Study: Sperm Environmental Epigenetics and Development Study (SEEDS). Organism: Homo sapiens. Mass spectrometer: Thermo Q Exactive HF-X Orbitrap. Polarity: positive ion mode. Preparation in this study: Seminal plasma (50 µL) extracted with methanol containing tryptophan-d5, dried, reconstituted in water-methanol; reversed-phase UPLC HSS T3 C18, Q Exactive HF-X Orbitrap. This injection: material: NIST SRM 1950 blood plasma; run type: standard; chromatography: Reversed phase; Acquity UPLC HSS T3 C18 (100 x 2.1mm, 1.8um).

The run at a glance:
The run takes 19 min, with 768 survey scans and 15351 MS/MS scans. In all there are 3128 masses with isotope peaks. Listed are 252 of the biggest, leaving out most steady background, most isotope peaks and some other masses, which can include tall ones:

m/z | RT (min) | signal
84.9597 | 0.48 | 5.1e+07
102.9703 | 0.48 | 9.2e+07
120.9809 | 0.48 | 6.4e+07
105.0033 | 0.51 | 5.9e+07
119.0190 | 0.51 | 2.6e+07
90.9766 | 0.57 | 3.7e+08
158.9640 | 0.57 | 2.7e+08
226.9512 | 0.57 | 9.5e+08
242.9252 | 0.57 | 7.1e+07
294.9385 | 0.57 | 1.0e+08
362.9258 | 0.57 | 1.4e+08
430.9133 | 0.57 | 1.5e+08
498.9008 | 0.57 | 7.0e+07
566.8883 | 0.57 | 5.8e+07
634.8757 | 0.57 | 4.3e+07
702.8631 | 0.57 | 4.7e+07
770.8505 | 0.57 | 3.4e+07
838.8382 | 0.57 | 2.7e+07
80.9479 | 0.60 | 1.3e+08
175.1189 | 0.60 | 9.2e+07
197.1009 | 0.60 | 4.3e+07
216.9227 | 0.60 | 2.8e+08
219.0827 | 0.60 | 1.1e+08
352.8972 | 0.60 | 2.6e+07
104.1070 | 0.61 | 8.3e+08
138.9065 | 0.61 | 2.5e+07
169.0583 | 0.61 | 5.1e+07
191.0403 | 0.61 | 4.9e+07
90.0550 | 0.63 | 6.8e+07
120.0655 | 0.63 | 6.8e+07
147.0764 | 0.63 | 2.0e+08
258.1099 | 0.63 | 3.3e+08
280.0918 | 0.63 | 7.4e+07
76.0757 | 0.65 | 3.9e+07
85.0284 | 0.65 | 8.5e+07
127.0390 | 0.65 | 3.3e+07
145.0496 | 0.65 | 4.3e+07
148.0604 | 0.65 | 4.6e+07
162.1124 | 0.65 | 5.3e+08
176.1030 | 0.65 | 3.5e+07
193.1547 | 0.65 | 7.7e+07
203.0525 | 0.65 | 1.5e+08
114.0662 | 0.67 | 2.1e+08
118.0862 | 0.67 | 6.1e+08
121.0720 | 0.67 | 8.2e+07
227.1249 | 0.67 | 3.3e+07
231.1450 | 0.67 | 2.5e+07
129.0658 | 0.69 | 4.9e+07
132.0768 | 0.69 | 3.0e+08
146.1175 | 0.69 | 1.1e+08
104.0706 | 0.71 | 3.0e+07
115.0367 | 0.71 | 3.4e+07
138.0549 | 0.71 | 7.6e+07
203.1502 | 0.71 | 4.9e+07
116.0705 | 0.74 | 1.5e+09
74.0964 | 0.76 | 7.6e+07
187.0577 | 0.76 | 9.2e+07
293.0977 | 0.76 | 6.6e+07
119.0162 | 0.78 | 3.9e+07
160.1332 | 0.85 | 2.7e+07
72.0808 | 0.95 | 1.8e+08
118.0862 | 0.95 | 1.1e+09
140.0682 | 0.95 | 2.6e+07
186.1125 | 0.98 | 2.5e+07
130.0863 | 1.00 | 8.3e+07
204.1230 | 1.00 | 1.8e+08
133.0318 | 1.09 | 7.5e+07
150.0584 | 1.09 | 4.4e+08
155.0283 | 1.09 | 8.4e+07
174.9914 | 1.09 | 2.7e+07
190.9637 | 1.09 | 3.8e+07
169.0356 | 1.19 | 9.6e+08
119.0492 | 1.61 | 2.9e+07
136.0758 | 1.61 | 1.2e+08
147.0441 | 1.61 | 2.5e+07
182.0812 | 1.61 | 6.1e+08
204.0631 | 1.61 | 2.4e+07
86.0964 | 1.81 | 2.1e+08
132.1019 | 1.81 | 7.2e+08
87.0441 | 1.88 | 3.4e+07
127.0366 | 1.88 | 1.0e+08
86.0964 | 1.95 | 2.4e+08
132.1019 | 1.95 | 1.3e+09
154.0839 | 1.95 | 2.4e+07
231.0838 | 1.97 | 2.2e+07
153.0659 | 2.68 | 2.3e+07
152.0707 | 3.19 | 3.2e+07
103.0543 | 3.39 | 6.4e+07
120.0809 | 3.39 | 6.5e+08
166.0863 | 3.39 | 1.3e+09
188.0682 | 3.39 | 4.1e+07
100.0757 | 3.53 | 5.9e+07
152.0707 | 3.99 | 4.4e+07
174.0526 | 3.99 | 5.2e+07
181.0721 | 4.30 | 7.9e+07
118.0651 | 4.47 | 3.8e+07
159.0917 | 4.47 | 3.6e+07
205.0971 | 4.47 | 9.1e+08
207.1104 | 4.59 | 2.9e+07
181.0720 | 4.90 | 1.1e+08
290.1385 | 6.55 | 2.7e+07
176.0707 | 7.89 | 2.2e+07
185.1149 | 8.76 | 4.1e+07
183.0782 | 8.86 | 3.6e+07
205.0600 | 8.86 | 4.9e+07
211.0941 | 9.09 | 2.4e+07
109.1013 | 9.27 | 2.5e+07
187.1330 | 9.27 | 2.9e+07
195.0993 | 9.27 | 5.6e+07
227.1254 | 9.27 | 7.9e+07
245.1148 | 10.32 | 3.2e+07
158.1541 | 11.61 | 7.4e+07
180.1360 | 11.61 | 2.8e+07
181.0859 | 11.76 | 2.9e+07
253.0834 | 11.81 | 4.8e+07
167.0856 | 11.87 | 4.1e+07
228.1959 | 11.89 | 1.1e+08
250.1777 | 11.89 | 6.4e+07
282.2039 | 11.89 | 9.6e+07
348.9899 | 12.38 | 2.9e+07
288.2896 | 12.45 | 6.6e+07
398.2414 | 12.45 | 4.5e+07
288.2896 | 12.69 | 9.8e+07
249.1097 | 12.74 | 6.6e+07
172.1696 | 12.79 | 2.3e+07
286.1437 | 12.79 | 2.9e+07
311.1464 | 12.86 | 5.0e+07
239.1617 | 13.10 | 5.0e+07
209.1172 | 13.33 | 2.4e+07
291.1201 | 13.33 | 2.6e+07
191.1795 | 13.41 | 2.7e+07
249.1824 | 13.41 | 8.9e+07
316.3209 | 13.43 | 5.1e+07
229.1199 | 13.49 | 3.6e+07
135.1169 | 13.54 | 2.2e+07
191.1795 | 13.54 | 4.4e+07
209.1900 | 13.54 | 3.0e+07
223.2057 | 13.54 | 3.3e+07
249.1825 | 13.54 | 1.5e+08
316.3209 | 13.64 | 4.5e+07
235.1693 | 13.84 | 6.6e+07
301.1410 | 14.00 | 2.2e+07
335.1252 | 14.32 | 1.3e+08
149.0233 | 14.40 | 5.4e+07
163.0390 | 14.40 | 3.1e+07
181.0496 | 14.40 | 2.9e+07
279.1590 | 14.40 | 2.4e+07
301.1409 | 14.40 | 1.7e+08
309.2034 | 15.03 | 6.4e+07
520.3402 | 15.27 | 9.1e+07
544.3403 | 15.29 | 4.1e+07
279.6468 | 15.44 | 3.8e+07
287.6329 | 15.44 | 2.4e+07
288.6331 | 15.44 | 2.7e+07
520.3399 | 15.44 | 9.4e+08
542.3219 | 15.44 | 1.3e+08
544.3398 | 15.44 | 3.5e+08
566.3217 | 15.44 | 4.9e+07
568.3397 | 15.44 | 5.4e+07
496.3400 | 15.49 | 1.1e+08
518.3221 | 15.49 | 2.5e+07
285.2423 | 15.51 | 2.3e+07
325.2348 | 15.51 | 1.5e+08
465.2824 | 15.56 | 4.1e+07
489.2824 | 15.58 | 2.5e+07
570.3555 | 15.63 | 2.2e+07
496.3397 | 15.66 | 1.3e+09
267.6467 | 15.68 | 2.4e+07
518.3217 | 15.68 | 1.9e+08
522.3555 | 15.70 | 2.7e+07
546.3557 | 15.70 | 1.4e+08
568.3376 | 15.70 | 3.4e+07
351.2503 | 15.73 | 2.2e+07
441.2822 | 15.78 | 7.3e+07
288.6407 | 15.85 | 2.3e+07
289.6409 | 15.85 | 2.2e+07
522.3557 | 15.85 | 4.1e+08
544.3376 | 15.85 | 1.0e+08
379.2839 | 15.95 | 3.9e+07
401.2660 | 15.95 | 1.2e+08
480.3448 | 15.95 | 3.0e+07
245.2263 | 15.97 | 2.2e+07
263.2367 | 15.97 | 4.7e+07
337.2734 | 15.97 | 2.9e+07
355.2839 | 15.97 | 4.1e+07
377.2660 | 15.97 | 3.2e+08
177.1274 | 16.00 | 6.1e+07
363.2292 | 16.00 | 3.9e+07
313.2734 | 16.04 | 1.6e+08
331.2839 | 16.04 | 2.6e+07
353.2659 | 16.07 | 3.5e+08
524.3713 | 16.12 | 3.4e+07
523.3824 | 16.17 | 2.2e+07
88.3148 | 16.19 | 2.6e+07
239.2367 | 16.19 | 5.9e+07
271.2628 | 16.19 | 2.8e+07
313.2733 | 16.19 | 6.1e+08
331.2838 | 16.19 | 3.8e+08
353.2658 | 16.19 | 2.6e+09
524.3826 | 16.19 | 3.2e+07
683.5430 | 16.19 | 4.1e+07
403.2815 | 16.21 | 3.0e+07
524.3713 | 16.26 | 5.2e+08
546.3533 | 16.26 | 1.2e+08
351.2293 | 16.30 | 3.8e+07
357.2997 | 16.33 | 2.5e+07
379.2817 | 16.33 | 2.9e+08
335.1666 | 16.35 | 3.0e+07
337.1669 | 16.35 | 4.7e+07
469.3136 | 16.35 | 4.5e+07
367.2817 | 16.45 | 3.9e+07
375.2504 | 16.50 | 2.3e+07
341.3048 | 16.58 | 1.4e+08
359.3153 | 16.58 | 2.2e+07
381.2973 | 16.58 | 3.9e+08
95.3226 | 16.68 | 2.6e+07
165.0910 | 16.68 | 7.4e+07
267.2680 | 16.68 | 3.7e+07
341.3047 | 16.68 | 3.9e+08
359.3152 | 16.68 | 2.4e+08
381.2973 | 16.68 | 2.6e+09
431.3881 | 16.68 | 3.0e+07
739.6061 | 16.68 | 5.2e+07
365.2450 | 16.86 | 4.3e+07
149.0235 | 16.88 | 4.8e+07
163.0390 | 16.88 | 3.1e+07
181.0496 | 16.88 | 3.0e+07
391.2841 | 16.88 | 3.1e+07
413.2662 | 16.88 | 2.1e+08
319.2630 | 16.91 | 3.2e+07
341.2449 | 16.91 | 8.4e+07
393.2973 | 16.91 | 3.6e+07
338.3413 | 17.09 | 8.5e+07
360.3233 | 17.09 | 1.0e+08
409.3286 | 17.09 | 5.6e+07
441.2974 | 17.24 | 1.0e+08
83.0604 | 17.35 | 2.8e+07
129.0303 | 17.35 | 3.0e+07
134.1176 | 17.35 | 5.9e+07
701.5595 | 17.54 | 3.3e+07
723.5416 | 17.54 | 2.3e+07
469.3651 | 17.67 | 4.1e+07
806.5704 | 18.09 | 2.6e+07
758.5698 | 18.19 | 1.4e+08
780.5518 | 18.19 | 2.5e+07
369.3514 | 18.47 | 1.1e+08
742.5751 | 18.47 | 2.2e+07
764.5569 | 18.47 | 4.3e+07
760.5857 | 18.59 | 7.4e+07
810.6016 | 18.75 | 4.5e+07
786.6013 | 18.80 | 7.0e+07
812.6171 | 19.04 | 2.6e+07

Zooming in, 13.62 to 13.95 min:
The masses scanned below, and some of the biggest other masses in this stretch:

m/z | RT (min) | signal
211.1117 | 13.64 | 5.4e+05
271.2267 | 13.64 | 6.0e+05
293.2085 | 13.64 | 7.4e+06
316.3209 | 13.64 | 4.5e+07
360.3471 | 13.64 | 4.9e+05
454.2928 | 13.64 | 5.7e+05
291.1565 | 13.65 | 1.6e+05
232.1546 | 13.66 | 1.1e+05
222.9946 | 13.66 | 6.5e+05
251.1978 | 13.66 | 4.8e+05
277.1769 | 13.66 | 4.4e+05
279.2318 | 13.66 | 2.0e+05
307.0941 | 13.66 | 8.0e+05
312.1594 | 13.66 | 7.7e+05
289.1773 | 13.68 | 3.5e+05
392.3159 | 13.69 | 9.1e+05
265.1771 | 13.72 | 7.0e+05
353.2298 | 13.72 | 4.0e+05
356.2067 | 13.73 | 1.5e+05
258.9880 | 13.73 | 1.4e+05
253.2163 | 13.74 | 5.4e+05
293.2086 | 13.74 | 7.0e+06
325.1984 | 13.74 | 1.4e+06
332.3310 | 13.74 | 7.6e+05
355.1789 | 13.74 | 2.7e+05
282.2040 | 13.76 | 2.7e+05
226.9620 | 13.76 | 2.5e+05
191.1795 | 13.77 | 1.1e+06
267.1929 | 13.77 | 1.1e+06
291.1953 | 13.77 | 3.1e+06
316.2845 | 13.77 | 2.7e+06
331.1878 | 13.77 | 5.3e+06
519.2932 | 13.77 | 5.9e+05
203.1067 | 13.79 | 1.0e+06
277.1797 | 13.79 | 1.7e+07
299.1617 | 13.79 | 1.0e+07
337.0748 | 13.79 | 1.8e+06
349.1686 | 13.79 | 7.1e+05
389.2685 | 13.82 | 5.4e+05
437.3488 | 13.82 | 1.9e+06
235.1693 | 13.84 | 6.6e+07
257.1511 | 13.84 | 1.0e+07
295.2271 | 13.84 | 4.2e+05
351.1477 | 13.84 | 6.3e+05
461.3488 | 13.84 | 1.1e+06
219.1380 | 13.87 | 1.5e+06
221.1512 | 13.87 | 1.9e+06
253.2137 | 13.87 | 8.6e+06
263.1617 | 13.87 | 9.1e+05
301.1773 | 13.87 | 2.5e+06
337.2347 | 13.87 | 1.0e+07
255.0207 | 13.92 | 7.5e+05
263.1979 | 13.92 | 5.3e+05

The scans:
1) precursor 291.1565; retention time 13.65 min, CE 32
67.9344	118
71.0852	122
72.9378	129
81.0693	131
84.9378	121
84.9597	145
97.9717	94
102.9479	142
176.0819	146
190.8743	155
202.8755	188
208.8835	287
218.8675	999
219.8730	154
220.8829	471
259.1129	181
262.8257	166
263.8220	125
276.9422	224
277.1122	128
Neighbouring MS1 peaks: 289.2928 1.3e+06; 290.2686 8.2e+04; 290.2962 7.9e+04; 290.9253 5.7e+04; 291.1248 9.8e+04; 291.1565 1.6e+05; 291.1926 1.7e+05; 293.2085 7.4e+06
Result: Reads as inorganic or metal-containing ion. (p = 0.80) The spectrum may be mixed.

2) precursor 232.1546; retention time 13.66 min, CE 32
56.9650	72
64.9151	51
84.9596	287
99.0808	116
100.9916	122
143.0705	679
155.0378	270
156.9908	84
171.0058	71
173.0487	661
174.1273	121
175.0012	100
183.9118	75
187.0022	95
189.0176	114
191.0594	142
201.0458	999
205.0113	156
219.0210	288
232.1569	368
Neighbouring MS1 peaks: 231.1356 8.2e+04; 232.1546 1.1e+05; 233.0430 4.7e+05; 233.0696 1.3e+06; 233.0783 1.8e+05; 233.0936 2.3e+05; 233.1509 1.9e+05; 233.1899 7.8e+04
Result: Small ions: 174.1273 C12H16N+, 143.0705 C7H11O3+, 99.0808 C6H11O+.

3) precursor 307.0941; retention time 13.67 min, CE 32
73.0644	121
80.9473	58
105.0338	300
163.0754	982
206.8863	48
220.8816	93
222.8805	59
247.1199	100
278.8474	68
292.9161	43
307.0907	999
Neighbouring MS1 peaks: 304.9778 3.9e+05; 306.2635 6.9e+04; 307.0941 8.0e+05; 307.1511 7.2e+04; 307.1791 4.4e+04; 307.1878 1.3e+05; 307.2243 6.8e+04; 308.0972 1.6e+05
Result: Candidate ion formulas, none certain: C12H20O7P+ 0.65. Top candidate: [M+H]+ of C12H19O7P. Assuming C12H20O7P+: assigned product ions: 163.0754 C10H11O2+, 105.0338 C7H5O+, 73.0644 C4H9O+.

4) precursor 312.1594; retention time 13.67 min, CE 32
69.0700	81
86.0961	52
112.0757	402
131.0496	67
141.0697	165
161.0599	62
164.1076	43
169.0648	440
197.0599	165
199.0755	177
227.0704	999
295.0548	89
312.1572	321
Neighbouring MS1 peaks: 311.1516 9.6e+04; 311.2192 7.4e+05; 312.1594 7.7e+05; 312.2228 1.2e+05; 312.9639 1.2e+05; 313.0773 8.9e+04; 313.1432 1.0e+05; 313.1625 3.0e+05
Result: Likely Piperettine, O=C(C=CC=CC=Cc1ccc2c(c1)OCO2)N1CCCCC1 (C19H21NO3, [M+H]+). (p = 0.71). Class: Benzodioxoles.
Possible structures for C19H21NO3 [M+H]+ (probability):
- Piperettine, O=C(C=CC=CC=Cc1ccc2c(c1)OCO2)N1CCCCC1 (0.71)
- not listed (0.29)
Fragment ions:
- 69.0700 C5H9+
- 86.0961 C5H12N+
- 112.0757 C6H10NO+
- 131.0496 C9H7O+ loss of C10H15NO2
- 141.0697 C11H9+ loss of C8H13NO3
- 161.0599 C10H9O2+ loss of C9H13NO
- 164.1076 C10H14NO+ loss of C9H8O2
- 169.0648 C12H9O+ loss of C7H13NO2
- 197.0599 C13H9O2+ loss of C6H13NO
- 199.0755 C13H11O2+ loss of C6H11NO
- 227.0704 C14H11O3+ loss of C5H11N
- 312.1572 C19H22NO3+ precursor

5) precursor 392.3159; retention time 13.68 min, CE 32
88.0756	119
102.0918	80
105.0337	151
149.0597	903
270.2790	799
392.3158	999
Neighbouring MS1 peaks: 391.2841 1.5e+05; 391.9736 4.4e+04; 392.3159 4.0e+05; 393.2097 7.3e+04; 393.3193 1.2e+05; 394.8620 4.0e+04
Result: Best ion formula, uncertain: C24H42NO3+. (p = 0.71). Class: Benzene and substituted derivatives.
Possible structures for C24H41NO3 [M+H]+ (probability):
- CCCCCCCCCCCCCN(CCO)CCOC(=O)c1ccccc1 (in silico) (0.19)
- not listed (0.81)
Fragment ions:
- 88.0756 C4H10NO+
- 102.0918 C5H12NO+
- 105.0337 C7H5O+
- 149.0597 C9H9O2+
- 270.2790 C17H36NO+ loss of C7H6O2
- 392.3158 C24H42NO3+ precursor

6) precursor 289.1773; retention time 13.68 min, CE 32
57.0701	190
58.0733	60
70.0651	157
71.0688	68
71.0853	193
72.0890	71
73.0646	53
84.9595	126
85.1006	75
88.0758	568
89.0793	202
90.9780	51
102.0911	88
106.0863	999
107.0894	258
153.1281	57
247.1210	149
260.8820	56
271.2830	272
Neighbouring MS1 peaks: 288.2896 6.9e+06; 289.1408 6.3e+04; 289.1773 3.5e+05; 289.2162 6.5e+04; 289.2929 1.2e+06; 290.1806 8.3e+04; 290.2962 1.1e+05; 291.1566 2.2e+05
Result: Small ions: 106.0863 C4H12NO2+, 102.0911 C5H12NO+, 88.0758 C4H10NO+, 73.0646 C4H9O+, 71.0853 C5H11+, 70.0651 C4H8N+, 57.0701 C4H9+. Often a marker: 70.0651 (proline immonium); isomers are possible. The spectrum may be mixed.

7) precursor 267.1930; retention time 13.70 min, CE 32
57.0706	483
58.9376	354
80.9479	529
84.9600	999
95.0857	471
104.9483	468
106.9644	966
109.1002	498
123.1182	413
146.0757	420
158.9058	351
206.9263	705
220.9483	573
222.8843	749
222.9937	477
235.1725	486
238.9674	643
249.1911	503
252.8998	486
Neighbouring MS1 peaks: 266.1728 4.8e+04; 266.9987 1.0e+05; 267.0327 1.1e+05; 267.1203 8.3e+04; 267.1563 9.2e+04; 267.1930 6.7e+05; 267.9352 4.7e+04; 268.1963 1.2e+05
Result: Reads as inorganic or metal-containing ion. (p = 0.80)

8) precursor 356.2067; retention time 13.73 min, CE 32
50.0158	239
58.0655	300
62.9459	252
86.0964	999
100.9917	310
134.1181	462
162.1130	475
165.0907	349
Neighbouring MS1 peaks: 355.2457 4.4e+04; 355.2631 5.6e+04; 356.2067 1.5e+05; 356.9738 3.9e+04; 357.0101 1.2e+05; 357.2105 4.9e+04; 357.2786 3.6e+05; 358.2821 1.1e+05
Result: Candidate ion formulas, none certain: C18H30NO6+ 0.86. Assuming C18H30NO6+: assigned product ions: 165.0907 C10H13O2+, 162.1130 C7H16NO3+, 134.1181 C6H16NO2+, 86.0964 C5H12N+, 58.0655 C3H8N+.

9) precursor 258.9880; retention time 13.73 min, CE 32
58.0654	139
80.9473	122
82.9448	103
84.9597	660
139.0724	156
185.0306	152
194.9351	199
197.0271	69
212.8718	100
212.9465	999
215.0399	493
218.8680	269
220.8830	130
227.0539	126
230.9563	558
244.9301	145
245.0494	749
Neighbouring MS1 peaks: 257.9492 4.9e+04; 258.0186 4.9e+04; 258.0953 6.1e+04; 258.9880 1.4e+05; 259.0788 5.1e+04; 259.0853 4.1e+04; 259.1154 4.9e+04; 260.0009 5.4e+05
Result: Reads as inorganic or metal-containing ion. (p = 0.80)

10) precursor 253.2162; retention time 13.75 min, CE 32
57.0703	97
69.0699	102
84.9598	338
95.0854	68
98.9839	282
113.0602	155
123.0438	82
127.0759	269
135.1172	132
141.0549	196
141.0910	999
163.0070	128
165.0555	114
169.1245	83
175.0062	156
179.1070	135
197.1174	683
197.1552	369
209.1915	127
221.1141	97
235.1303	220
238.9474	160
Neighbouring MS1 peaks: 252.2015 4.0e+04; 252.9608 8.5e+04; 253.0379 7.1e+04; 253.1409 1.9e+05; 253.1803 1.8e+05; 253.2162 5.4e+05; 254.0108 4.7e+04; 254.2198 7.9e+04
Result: Small ions: 141.0910 C8H13O2+, 135.1172 C10H15+, 127.0759 C7H11O2+, 113.0602 C6H9O2+, 95.0854 C7H11+, 69.0699 C5H9+, 57.0703 C4H9+.

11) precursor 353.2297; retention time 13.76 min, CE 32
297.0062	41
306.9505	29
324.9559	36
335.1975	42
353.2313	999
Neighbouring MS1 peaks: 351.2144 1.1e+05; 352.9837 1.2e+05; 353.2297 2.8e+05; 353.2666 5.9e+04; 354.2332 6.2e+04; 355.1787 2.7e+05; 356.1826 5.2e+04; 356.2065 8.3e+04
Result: Best ion formula, uncertain: C18H34NaO5+. This ion alone may not settle the call.

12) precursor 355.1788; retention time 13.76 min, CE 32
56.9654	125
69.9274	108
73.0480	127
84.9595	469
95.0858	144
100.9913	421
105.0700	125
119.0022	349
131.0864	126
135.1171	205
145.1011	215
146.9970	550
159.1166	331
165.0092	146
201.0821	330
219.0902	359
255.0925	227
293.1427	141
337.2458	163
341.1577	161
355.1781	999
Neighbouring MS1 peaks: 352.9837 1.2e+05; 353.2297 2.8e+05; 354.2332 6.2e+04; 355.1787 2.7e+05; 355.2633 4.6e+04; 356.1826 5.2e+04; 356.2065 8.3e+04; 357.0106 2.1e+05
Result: Reads as calcium adduct ion (CaC17H31O5+). (p = 0.57)

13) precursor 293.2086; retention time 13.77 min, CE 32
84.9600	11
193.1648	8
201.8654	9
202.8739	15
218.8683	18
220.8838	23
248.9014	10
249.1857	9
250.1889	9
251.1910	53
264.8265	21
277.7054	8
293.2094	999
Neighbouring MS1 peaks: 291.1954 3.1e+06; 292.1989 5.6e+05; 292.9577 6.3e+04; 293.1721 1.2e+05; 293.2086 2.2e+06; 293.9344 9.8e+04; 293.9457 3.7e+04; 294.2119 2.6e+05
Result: Reads as inorganic or metal-containing ion. This scan alone may not settle the call. (p = 0.78)

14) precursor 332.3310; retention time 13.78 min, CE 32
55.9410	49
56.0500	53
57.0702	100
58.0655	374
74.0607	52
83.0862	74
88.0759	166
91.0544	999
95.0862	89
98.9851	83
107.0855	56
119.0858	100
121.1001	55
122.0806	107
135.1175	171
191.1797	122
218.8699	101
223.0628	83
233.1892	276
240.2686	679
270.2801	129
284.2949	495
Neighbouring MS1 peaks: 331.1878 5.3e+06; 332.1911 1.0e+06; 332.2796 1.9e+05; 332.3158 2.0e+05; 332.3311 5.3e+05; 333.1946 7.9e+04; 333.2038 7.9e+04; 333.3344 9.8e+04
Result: Small ions: 119.0858 C9H11+, 107.0855 C8H11+, 91.0544 C7H7+, 88.0759 C4H10NO+, 58.0655 C3H8N+, 57.0702 C4H9+, 56.0500 C3H6N+. Often a marker: 91.0544 (benzyl or tropylium); isomers are possible. The spectrum may be mixed.

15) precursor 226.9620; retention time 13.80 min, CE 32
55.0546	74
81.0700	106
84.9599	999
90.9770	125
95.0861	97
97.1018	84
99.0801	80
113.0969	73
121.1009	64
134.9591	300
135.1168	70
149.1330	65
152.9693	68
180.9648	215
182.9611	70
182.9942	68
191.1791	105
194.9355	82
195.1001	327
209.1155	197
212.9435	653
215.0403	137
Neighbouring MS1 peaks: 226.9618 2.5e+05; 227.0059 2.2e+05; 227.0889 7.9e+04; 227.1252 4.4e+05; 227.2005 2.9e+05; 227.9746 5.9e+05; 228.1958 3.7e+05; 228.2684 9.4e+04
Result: No annotation. The spectrum may be mixed.

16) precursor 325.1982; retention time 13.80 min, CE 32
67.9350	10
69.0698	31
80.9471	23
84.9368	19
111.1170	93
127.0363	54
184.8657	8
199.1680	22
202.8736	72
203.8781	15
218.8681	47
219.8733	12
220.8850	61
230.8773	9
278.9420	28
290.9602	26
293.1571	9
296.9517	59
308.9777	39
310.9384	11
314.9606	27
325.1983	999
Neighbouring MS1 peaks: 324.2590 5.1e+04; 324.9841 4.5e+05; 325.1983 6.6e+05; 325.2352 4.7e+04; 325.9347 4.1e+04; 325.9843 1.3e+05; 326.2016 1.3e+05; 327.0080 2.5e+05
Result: Likely formula C16H30O5 ([M+Na]+, ion C16H30NaO5+).

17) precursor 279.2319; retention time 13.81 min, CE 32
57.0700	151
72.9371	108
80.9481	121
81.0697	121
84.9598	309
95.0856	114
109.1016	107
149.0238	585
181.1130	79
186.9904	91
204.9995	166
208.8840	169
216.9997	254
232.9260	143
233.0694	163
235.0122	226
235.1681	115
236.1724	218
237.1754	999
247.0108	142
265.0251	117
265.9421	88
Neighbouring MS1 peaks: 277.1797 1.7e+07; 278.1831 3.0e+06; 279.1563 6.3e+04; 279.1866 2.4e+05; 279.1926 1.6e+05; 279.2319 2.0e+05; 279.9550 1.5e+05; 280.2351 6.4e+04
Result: Best ion formula, uncertain: C18H31O2+. This ion alone may not settle the call. The spectrum may be mixed.

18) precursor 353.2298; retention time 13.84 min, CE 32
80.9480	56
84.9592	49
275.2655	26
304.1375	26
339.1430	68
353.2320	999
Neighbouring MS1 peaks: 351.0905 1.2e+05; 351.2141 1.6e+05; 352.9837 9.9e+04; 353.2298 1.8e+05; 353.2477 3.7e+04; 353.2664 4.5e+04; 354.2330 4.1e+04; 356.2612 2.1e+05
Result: Best ion formula, uncertain: C18H34NaO5+. This ion alone may not settle the call. The spectrum may be mixed.

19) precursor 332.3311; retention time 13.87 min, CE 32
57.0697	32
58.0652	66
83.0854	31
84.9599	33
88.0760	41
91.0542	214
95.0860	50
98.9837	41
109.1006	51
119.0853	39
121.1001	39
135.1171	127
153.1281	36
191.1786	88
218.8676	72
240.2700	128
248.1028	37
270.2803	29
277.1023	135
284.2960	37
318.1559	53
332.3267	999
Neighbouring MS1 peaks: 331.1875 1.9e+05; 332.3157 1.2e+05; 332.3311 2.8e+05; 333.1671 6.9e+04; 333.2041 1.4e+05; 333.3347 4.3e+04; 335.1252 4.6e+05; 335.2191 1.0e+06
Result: Small ions: 135.1171 C10H15+, 119.0853 C9H11+, 95.0860 C7H11+, 91.0542 C7H7+, 88.0760 C4H10NO+, 83.0854 C6H11+, 58.0652 C3H8N+, 57.0697 C4H9+. Often a marker: 91.0542 (benzyl or tropylium); isomers are possible.

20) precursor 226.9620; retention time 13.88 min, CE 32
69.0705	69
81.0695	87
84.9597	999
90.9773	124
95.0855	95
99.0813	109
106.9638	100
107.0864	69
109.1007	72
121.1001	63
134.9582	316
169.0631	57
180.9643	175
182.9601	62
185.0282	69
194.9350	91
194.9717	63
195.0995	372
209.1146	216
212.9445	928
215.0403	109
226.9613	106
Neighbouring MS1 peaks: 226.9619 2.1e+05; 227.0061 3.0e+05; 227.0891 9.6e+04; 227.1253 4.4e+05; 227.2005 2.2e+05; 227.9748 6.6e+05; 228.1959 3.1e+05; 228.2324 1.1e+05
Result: No confident match or formula. The spectrum may be mixed.

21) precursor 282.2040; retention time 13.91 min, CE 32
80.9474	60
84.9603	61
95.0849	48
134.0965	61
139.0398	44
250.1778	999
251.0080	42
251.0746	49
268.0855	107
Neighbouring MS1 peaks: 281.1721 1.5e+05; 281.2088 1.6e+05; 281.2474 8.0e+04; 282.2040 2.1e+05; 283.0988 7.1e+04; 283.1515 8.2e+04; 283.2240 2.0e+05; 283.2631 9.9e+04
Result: Mass differences fit CH4O to 250.1778.

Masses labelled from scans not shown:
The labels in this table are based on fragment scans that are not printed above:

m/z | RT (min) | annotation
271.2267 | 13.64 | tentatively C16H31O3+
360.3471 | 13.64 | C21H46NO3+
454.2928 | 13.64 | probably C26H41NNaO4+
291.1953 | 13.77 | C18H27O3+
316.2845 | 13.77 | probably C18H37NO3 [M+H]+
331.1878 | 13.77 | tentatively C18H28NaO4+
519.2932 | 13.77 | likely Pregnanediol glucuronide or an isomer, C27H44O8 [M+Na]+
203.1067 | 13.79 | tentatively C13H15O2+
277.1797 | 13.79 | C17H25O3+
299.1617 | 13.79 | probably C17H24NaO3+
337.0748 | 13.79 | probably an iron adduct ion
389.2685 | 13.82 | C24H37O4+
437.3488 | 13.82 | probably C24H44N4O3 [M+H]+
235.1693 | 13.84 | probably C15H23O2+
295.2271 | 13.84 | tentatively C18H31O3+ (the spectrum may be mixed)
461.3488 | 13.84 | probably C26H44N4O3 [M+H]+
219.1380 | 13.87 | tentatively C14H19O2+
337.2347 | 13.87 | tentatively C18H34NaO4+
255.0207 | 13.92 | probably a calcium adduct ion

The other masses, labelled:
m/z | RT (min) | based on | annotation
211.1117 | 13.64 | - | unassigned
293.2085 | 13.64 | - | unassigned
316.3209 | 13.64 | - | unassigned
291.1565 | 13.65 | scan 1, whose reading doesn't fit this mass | unassigned
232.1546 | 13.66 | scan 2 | unassigned
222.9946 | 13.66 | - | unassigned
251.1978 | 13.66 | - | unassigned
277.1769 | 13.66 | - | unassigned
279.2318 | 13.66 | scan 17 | tentatively C18H31O2+ (the spectrum may be mixed)
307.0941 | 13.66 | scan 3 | unassigned
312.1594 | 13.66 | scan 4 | likely Piperettine, C19H21NO3 [M+H]+
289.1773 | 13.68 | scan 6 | unassigned
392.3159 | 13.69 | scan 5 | tentatively C24H42NO3+
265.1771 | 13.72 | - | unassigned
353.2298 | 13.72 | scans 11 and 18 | tentatively C18H34NaO5+
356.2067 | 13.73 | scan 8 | unassigned
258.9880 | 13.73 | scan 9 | probably an inorganic or metal-containing ion
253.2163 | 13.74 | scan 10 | unassigned
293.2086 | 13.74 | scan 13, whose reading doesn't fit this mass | unassigned
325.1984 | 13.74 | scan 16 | probably C16H30O5 [M+Na]+
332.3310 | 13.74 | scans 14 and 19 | unassigned
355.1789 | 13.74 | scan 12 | probably a calcium adduct ion
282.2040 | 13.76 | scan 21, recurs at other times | unassigned (perhaps background, or a peak's tail)
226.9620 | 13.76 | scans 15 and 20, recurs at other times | unassigned (perhaps background, or a peak's tail)
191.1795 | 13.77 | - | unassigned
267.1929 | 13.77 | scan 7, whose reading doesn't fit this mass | unassigned
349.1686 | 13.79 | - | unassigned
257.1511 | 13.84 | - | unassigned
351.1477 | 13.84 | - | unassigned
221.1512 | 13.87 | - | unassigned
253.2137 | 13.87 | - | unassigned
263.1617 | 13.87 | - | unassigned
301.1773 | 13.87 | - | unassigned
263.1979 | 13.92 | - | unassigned